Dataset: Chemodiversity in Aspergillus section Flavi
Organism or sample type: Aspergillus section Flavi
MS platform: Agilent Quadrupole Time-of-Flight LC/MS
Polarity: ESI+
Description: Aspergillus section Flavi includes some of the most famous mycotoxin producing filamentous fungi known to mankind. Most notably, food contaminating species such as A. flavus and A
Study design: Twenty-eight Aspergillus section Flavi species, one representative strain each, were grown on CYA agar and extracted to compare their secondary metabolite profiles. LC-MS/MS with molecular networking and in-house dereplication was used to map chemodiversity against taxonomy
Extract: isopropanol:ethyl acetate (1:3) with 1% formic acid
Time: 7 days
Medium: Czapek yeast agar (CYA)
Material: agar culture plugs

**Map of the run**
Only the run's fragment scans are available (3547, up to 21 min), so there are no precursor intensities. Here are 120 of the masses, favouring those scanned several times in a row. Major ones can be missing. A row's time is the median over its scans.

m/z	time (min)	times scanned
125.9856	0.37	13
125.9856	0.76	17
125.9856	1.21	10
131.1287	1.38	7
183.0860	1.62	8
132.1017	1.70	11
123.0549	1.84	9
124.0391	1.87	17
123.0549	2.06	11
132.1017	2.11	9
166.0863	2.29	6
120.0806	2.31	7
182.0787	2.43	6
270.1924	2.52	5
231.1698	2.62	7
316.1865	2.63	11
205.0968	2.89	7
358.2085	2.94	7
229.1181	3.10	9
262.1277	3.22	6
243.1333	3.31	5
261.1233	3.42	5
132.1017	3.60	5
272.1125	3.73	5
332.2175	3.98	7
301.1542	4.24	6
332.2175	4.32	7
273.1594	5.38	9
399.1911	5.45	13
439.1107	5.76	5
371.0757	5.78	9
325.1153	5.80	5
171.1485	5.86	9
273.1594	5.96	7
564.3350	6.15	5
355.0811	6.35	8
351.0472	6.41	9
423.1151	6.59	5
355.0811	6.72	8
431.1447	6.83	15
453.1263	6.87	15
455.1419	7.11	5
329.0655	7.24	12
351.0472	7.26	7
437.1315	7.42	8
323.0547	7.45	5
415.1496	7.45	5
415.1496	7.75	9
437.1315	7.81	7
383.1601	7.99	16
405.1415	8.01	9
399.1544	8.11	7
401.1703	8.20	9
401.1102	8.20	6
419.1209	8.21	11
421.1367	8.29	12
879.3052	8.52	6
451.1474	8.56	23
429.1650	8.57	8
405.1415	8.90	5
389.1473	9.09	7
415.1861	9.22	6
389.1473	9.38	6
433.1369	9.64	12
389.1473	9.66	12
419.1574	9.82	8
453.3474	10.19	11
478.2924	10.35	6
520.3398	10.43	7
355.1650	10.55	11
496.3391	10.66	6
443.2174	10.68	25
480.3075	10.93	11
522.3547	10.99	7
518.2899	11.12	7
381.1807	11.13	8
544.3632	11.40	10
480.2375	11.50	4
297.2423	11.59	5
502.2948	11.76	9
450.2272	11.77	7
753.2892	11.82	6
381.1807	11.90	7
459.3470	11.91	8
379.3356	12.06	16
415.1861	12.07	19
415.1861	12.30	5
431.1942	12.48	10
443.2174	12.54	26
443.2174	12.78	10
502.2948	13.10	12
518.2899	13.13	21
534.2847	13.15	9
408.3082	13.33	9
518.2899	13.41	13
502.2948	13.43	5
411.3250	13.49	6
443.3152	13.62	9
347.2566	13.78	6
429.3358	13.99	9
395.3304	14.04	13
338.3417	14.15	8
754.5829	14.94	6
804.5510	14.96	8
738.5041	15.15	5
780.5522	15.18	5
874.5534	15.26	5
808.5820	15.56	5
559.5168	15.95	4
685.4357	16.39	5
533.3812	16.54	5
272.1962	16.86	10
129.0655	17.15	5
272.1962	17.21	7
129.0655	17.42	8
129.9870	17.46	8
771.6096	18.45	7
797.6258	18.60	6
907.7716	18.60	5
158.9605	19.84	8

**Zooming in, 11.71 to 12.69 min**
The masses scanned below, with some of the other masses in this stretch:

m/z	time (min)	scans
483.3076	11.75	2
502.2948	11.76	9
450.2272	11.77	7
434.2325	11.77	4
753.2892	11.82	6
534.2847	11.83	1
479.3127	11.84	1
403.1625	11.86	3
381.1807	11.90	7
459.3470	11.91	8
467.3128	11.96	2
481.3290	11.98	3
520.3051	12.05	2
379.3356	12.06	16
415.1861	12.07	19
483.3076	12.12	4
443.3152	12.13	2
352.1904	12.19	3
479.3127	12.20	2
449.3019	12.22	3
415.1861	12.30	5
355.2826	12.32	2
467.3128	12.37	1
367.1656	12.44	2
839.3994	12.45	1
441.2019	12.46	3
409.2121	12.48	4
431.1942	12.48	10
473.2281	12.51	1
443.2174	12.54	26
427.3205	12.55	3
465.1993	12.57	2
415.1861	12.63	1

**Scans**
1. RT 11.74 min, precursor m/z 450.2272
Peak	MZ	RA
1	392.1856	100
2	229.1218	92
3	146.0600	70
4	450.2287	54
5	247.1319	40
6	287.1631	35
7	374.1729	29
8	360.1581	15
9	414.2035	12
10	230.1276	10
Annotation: Likely formula C27H31NO5 ([M+H]+, ion C27H32NO5+). Class: Naphthopyrans.
Assigned peaks: 450.2287: precursor; 392.1856: C24H26NO4+ loss of C3H6O; 374.1729: C24H24NO3+ loss of C3H8O2; 360.1581: C23H22NO3+ loss of C4H10O2; 287.1631: C18H23O3+; 247.1319: C15H19O3+; 229.1218: C15H17O2+; 146.0600: C9H8NO+

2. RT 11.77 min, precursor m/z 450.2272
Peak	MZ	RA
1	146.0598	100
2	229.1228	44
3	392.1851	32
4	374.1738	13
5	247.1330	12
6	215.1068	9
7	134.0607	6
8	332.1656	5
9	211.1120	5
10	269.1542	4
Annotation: Likely formula C27H31NO5 ([M+H]+, ion C27H32NO5+). Class: Naphthopyrans.
Assigned peaks: 392.1851: C24H26NO4+ loss of C3H6O; 374.1738: C24H24NO3+ loss of C3H8O2; 332.1656: C22H22NO2+; 269.1542: C18H21O2+; 247.1330: C15H19O3+; 229.1228: C15H17O2+; 215.1068: C14H15O2+; 211.1120: C15H15O+; 146.0598: C9H8NO+; 134.0607: C8H8NO+

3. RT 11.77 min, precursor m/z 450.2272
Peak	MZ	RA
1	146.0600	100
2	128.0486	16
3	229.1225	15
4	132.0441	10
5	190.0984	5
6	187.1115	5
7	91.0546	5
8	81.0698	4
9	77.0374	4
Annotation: Best ion formula, uncertain: C27H32NO5+.
Assigned peaks: 229.1225: C15H17O2+; 187.1115: C13H15O+; 146.0600: C9H8NO+; 132.0441: C8H6NO+; 128.0486: C9H6N+; 91.0546: C7H7+; 81.0698: C6H9+

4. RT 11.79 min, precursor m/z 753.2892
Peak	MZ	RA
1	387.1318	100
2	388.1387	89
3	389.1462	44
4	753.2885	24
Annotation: No confident match or formula.

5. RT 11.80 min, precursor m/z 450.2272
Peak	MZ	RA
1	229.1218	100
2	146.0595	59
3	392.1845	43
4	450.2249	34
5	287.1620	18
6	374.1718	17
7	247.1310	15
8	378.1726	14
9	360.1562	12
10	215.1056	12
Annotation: Best ion formula, uncertain: C27H32NO5+. A better scan would help confirm this.
Assigned peaks: 450.2249: precursor; 392.1845: C24H26NO4+ loss of C3H6O; 229.1218: C15H17O2+; 215.1056: C14H15O2+; 146.0595: C9H8NO+

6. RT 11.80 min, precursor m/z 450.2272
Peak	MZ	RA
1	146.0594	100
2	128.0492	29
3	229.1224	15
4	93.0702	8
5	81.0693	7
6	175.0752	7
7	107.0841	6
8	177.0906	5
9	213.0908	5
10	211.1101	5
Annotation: Best ion formula, uncertain: C27H32NO5+.
Assigned peaks: 229.1224: C15H17O2+; 213.0908: C14H13O2+; 177.0906: C11H13O2+; 175.0752: C11H11O2+; 146.0594: C9H8NO+; 128.0492: C9H6N+; 93.0702: C7H9+; 81.0693: C6H9+

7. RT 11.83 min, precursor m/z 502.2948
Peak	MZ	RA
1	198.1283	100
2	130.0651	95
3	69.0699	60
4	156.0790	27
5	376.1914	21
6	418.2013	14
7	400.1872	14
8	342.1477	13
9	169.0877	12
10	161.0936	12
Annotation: Tentatively C=CC(C)(C)c1cccc2[nH]c3c(c12)CC1CCC2(O)C4=CC(=O)C5OC4(CCC2(C)C31C)OC5(C)C or a related isomer (C32H39NO4, [M+H]+). Class: Naphthopyrans.
Assigned peaks: 418.2013: C26H28NO4+ loss of C6H12; 376.1914: C24H26NO3+; 342.1477: C23H20NO2+; 198.1283: C14H16N+; 169.0877: C12H11N+•; 130.0651: C9H8N+; 69.0699: C5H9+
Chance of each structure for C32H39NO4 [M+H]+: C=CC(C)(C)c1cccc2[nH]c3c(c12)CC1CCC2(O)C4=CC(=O)C5OC4(CCC2(C)C31C)OC5(C)C 0.35; beta-Aflatrem, C=CC(C)(C)c1ccc2[nH]c3c(c2c1)CC1CCC2(O)C4=CC(=O)C5OC4(CCC2(C)C31C)OC5(C)C 0.06; Paspalitrem A, CC(C)=CCc1ccc2[nH]c3c(c2c1)CC1CCC2(O)C4=CC(=O)C5OC4(CCC2(C)C31C)OC5(C)C 0.04; not listed 0.55

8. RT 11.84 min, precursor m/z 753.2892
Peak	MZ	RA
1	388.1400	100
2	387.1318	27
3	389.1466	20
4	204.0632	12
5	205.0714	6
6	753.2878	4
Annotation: Unassigned.

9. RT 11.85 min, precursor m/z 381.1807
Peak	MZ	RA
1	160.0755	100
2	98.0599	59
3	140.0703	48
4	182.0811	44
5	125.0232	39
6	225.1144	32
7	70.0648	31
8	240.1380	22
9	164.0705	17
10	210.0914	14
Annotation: Likely formula C22H24N2O4 ([M+H]+, ion C22H25N2O4+).
Assigned peaks: 240.1380: C16H18NO+; 225.1144: C15H15NO+•; 210.0914: C14H12NO+; 182.0811: C9H12NO3+; 164.0705: C9H10NO2+; 160.0755: C10H10NO+; 140.0703: C7H10NO2+; 125.0232: C6H5O3+; 98.0599: C5H8NO+; 70.0648: C4H8N+

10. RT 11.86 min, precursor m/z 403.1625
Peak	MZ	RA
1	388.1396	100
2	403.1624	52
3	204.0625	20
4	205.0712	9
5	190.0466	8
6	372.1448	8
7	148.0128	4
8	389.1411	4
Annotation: Appears at about the same time as scan 9, and together they fit one molecule, C22H24N2O4, as [M+H]+ there and [M+Na]+ here. So this ion is probably C22H24N2NaO4+.
Assigned peaks: 403.1624: precursor; 388.1396: C21H21N2NaO4+•; 204.0625: C9H11NNaO3+; 190.0466: C8H9NNaO3+

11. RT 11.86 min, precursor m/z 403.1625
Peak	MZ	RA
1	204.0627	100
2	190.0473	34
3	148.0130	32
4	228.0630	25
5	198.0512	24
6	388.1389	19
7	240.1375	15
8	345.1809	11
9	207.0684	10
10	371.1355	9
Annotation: Appears at about the same time as scan 9, and together they fit one molecule, C22H24N2O4, as [M+H]+ there and [M+Na]+ here. So this ion is probably C22H24N2NaO4+.
Assigned peaks: 388.1389: C21H21N2NaO4+•; 371.1355: C21H20N2NaO3+ loss of CH4O; 240.1375: C16H18NO+; 228.0630: C11H11NNaO3+; 207.0684: C14H9NO+•; 204.0627: C9H11NNaO3+; 190.0473: C8H9NNaO3+; 148.0130: C6H5NaO3+•

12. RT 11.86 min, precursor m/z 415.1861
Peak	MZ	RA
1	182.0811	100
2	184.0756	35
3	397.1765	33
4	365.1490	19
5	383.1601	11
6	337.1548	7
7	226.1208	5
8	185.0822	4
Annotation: Precursor loses H2O to 397.1765, CH4O to 383.1601.

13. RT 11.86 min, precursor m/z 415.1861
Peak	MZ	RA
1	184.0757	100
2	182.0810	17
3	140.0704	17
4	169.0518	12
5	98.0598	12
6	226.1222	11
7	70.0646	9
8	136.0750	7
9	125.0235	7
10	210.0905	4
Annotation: Formula candidates: C22H27N2O6+, score 0.70. Top candidate: [M+H]+ of C22H26N2O6. Under C22H27N2O6+: fragment formulas: 226.1222 C15H16NO+, 210.0905 C14H12NO+, 184.0757 C12H10NO+, 182.0810 C9H12NO3+, 140.0704 C7H10NO2+, 136.0750 C8H10NO+, 125.0235 C6H5O3+, 98.0598 C5H8NO+, 70.0646 C4H8N+.

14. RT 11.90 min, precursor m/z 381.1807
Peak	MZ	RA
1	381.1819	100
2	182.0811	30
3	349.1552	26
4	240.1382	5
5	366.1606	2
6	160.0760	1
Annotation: Likely formula C22H24N2O4 ([M+H]+, ion C22H25N2O4+).
Assigned peaks: 381.1819: precursor; 349.1552: C21H21N2O3+ loss of CH4O; 240.1382: C16H18NO+; 182.0811: C9H12NO3+; 160.0760: C10H10NO+

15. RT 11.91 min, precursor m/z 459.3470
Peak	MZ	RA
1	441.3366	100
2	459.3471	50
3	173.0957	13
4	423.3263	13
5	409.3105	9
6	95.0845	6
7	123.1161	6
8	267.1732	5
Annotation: The ion is C29H47O4+. Class: Steroids and steroid derivatives.
Assigned peaks: 459.3471: precursor; 441.3366: C29H45O3+ loss of H2O; 423.3263: C29H43O2+ loss of 2 H2O; 409.3105: C28H41O2+; 173.0957: C12H13O+; 123.1161: C9H15+; 95.0845: C7H11+

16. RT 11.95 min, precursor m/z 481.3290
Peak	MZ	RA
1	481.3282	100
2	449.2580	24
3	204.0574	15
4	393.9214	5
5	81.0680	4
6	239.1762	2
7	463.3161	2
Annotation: The ion is C29H46NaO4+. Another ion of the same compound would help confirm this.

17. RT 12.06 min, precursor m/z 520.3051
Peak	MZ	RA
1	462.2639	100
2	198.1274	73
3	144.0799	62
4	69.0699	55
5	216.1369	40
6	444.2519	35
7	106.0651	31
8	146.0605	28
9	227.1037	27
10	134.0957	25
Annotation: Best ion formula, uncertain: C32H42NO5+. A better scan would help confirm this.
Assigned peaks: 462.2639: C29H36NO4+ loss of C3H6O; 444.2519: C29H34NO3+ loss of C3H8O2; 198.1274: C14H16N+; 146.0605: C9H8NO+; 144.0799: C10H10N+; 134.0957: C9H12N+; 106.0651: C7H8N+; 69.0699: C5H9+

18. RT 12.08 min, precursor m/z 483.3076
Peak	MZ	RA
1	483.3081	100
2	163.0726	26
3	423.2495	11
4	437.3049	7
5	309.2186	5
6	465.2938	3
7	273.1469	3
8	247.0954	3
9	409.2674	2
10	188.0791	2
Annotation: Likely formula C28H44O5 ([M+Na]+, ion C28H44NaO5+).
Assigned peaks: 483.3081: precursor; 423.2495: C25H36NaO4+ loss of C3H8O; 309.2186: C20H30NaO+; 247.0954: C14H15O4+; 163.0726: C8H12NaO2+

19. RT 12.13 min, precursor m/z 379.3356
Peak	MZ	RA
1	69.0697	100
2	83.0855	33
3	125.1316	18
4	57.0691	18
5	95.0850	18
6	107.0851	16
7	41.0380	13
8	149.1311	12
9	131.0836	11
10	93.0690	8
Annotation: The ion is C28H43+. Class: Steroids and steroid derivatives.
Assigned peaks: 125.1316: C9H17+; 107.0851: C8H11+; 95.0850: C7H11+; 93.0690: C7H9+; 83.0855: C6H11+; 69.0697: C5H9+; 57.0691: C4H9+; 41.0380: C3H5+
Chance of each structure: Ergosterol, CC(C)C(C)C=CC(C)C1CCC2C3=CC=C4CC(O)CCC4(C)C3CCC21C as [M+H-H2O]+ 0.26; CC(C)C(C)C=CC(C)C1CCC2C3C(O)C=C4CC(O)CCC4(C)C3CCC12C as [M+H-2H2O]+ 0.08; CC1=C(C=CC2=CCCC3(C)C2CCC3C(C)C=CC(C)C(C)C)CC(O)CC1 as [M+H-H2O]+ 0.04; ergosta-7,22-diene-3beta,6beta-diol, CC(C)C(C)C=CC(C)C1CCC2C3=CC(O)C4CC(O)CCC4(C)C3CCC21C as [M+H-2H2O]+ 0.03; not listed 0.59

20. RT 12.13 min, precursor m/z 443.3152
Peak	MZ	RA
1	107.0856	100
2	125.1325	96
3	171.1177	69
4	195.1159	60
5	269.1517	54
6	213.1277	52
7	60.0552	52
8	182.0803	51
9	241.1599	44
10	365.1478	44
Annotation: The ion is C28H43O4+.
Assigned peaks: 213.1277: C15H17O+; 195.1159: C15H15+; 125.1325: C9H17+; 107.0856: C8H11+

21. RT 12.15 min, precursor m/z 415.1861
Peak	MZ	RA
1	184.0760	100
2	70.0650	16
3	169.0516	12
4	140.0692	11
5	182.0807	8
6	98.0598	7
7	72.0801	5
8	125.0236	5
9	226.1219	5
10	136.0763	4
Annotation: Small ions: 125.0236 C6H5O3+, 98.0598 C5H8NO+, 72.0801 C4H10N+, 70.0650 C4H8N+. Commonly read as 70.0650 (proline immonium), though other structures fit.

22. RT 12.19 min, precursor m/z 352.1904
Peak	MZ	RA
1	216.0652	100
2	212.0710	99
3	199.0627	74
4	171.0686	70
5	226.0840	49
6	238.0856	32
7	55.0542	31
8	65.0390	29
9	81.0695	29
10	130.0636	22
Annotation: Best ion formula, uncertain: C22H26NO3+.
Assigned peaks: 238.0856: C15H12NO2+; 216.0652: C12H10NO3+; 212.0710: C13H10NO2+; 199.0627: C12H9NO2+•; 171.0686: C11H9NO+•; 81.0695: C6H9+; 65.0390: C5H5+; 55.0542: C4H7+

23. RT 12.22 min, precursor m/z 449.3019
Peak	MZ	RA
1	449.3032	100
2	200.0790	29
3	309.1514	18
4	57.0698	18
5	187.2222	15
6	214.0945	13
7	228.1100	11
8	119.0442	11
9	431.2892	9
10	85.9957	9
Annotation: Best ion formula, uncertain: C28H42NaO3+. Another ion of the same compound would help confirm this.

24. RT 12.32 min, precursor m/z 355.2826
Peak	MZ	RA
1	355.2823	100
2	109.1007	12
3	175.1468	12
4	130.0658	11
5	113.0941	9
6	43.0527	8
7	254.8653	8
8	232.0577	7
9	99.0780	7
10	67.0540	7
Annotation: The ion is C21H39O4+. A better scan would help confirm this.

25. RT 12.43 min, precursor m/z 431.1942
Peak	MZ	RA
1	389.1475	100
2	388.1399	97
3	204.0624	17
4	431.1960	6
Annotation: Likely formula C24H28N2O4 ([M+Na]+, ion C24H28N2NaO4+). Another ion of the same compound would help confirm this.
Assigned peaks: 431.1960: precursor; 389.1475: C21H22N2NaO4+ loss of C3H6; 388.1399: C21H21N2NaO4+•; 204.0624: C9H11NNaO3+

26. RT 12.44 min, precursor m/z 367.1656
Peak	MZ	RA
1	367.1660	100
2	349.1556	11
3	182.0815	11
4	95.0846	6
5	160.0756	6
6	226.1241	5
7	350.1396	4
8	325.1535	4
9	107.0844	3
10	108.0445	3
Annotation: Best ion formula, uncertain: C21H23N2O4+.
Assigned peaks: 367.1660: precursor; 350.1396: C21H20NO4+ loss of NH3; 349.1556: C21H21N2O3+ loss of H2O; 325.1535: C19H21N2O3+ loss of C2H2O; 182.0815: C9H12NO3+; 160.0756: C10H10NO+; 108.0445: C6H6NO+; 95.0846: C7H11+

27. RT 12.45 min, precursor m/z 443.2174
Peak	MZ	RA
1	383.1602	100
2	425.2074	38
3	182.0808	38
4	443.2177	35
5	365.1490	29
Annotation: The ion is C24H31N2O6+.
Assigned peaks: 443.2177: precursor; 425.2074: C24H29N2O5+ loss of H2O; 383.1602: C21H23N2O5+ loss of C3H8O; 365.1490: C21H21N2O4+; 182.0808: C9H12NO3+

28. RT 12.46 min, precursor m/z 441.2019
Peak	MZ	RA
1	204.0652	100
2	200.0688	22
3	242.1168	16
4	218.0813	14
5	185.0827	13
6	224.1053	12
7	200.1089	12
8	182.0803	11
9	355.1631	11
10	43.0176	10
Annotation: Best ion formula, uncertain: C24H29N2O6+.
Assigned peaks: 355.1631: C20H23N2O4+ loss of C4H6O2; 242.1168: C15H16NO2+; 218.0813: C12H12NO3+; 204.0652: C11H10NO3+; 185.0827: C12H11NO+•; 182.0803: C9H12NO3+; 43.0176: C2H3O+

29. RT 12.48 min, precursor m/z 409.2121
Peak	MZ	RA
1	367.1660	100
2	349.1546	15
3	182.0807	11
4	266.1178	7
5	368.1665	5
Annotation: Elutes with scan 25, and the two masses fit one molecule, C24H28N2O4, as [M+Na]+ there and [M+H]+ here. The ion is then C24H29N2O4+.
Assigned peaks: 367.1660: C21H23N2O4+ loss of C3H6; 349.1546: C21H21N2O3+ loss of C3H8O; 266.1178: C17H16NO2+; 182.0807: C9H12NO3+

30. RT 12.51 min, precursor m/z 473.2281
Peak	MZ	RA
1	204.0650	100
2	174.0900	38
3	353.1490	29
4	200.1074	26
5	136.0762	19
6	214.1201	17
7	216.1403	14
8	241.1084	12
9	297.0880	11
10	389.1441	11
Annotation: The ion is C25H33N2O7+. A better scan would help confirm this.
Assigned peaks: 353.1490: C20H21N2O4+; 297.0880: C16H13N2O4+; 241.1084: C15H15NO2+•; 204.0650: C11H10NO3+; 200.1074: C13H14NO+; 136.0762: C8H10NO+

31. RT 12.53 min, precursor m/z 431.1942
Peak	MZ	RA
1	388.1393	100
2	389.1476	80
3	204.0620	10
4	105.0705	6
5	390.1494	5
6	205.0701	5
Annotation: Likely formula C24H28N2O4 ([M+Na]+, ion C24H28N2NaO4+). Another ion of the same compound would help confirm this.
Assigned peaks: 389.1476: C21H22N2NaO4+ loss of C3H6; 388.1393: C21H21N2NaO4+•; 204.0620: C9H11NNaO3+; 105.0705: C8H9+

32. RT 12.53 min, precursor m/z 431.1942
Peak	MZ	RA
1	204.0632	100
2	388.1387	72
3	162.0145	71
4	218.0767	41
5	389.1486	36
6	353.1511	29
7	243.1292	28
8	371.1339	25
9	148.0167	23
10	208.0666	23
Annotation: Likely formula C24H28N2O4 ([M+Na]+, ion C24H28N2NaO4+). Another ion of the same compound would help confirm this.
Assigned peaks: 389.1486: C21H22N2NaO4+ loss of C3H6; 388.1387: C21H21N2NaO4+•; 353.1511: C23H22NaO2+ loss of CH6N2O2; 204.0632: C9H11NNaO3+

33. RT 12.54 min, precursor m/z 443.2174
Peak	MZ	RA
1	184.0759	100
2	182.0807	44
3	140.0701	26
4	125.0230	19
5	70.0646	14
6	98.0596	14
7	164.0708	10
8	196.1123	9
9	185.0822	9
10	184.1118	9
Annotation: Formula candidates: C24H31N2O6+, score 0.73. Top candidate: [M+H]+ of C24H30N2O6. Under C24H31N2O6+: fragments: 196.1123 C14H14N+, 184.1118 C13H14N+, 184.0759 C12H10NO+, 182.0807 C9H12NO3+, 164.0708 C9H10NO2+, 140.0701 C7H10NO2+, 125.0230 C6H5O3+, 98.0596 C5H8NO+, 70.0646 C4H8N+.

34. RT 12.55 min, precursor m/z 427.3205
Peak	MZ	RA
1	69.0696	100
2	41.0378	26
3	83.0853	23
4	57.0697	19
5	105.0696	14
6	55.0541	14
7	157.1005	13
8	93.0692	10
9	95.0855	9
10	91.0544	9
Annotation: Likely formula C28H42O3 ([M+H]+, ion C28H43O3+).
Assigned peaks: 157.1005: C12H13+; 105.0696: C8H9+; 95.0855: C7H11+; 93.0692: C7H9+; 91.0544: C7H7+; 83.0853: C6H11+; 69.0696: C5H9+; 57.0697: C4H9+; 55.0541: C4H7+; 41.0378: C3H5+

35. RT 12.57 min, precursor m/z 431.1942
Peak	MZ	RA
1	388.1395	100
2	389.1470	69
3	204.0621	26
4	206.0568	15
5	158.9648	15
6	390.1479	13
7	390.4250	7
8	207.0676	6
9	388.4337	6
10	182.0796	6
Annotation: Likely formula C24H28N2O4 ([M+Na]+, ion C24H28N2NaO4+). Another ion of the same compound would help confirm this.
Assigned peaks: 389.1470: C21H22N2NaO4+ loss of C3H6; 388.1395: C21H21N2NaO4+•; 206.0568: C12H9NNaO+; 204.0621: C9H11NNaO3+

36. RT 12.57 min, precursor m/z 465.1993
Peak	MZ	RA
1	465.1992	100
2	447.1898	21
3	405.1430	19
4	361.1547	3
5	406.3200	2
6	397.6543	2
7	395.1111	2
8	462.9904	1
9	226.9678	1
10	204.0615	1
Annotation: Best ion formula, uncertain: C24H30N2NaO6+. Another ion of the same compound would help confirm this.
Assigned peaks: 465.1992: precursor; 447.1898: C24H28N2NaO5+ loss of H2O; 405.1430: C21H22N2NaO5+ loss of C3H8O; 361.1547: C22H21N2O3+

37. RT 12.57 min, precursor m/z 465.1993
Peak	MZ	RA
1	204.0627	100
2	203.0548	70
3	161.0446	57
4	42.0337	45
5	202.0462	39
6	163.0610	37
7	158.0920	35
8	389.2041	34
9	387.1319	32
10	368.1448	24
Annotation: Likely formula C24H30N2O6 ([M+Na]+, ion C24H30N2NaO6+). Another ion of the same compound would help confirm this.
Assigned peaks: 368.1448: C19H23NNaO5+ loss of C5H7NO; 204.0627: C9H11NNaO3+; 203.0548: C8H11O6+; 202.0462: C8H10O6+•; 161.0446: C6H9O5+; 42.0337: C2H4N+

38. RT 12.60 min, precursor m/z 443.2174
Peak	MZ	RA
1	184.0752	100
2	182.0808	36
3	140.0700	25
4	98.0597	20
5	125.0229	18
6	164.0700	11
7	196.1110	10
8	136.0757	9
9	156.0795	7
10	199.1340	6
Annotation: Comes out with scan 37, and together they fit one molecule, C24H30N2O6, as [M+Na]+ there and [M+H]+ here. Going by this scan only: Small ions: 136.0757 C8H10NO+.

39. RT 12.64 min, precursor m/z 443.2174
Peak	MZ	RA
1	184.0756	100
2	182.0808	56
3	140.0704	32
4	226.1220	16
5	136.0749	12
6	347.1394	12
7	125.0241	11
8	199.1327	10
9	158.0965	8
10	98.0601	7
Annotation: Appears at about the same time as scan 37, and the two masses fit one molecule, C24H30N2O6, as [M+Na]+ there and [M+H]+ here. From this scan alone: Small ions: 158.0965 C11H12N+, 140.0704 C7H10NO2+, 98.0601 C5H8NO+.

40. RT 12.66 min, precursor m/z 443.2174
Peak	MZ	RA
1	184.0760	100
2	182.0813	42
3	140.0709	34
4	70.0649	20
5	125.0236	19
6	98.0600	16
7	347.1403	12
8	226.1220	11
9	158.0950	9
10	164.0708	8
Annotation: Elutes with scan 37, and the two masses fit one molecule, C24H30N2O6, as [M+Na]+ there and [M+H]+ here. Going by this scan only: Small ions: 140.0709 C7H10NO2+, 125.0236 C6H5O3+, 98.0600 C5H8NO+, 70.0649 C4H8N+. Commonly read as 70.0649 (proline immonium), though other structures fit.

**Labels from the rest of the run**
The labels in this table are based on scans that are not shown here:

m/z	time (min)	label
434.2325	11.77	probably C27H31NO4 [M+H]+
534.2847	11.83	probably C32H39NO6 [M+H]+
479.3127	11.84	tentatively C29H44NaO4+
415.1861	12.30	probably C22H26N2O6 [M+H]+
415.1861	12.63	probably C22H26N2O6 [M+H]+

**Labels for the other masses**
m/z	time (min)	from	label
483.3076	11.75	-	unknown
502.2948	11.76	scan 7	tentatively C=CC(C)(C)c1cccc2[nH]c3c(c12)CC1CCC2(O)C4=CC(=O)C5OC4(CCC2(C)C31C)OC5(C)C or an isomer, C32H39NO4 [M+H]+
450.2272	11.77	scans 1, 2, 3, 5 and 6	probably C27H31NO5 [M+H]+
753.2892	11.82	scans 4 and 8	unknown
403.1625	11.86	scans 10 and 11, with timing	probably [M+Na]+ of the molecule that gives 381.1807 (C22H24N2O4)
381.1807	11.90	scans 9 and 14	probably C22H24N2O4 [M+H]+
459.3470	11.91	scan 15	C29H47O4+
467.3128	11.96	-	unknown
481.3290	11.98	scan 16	probably C29H46NaO4+
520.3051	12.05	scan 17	tentatively C32H42NO5+
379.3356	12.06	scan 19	C28H43+
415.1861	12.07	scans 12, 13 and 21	unknown
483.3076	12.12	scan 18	probably C28H44O5 [M+Na]+
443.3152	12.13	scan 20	C28H43O4+
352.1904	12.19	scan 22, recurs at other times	tentatively C22H26NO3+ (perhaps background, or a peak's tail)
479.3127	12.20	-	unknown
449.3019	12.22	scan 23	tentatively C28H42NaO3+
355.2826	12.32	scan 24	probably C21H39O4+
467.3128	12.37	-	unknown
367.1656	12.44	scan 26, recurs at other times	tentatively C21H23N2O4+ (perhaps background, or a peak's tail)
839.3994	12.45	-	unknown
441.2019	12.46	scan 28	tentatively C24H29N2O6+
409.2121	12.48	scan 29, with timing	probably [M+H]+ of the molecule that gives 431.1942 (C24H28N2O4)
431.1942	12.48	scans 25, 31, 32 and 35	probably C24H28N2O4 [M+Na]+
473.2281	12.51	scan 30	probably C25H33N2O7+
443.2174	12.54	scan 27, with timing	probably [M+H]+ of the molecule that gives 465.1993 (C24H30N2O6)
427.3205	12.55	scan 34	probably C28H42O3 [M+H]+
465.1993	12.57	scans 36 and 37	probably C24H30N2O6 [M+Na]+

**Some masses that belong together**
- At 11.90 min, 2 masses probably come from one molecule, C22H24N2O4: 381.1807 [M+H]+ and 403.1625 [M+Na]+.
- At 12.48 min, 2 masses probably come from one molecule, C24H28N2O4: 431.1942 [M+Na]+ and 409.2121 [M+H]+.
- At 12.57 min, 2 masses probably come from one molecule, C24H30N2O6: 465.1993 [M+Na]+ and 443.2174 [M+H]+.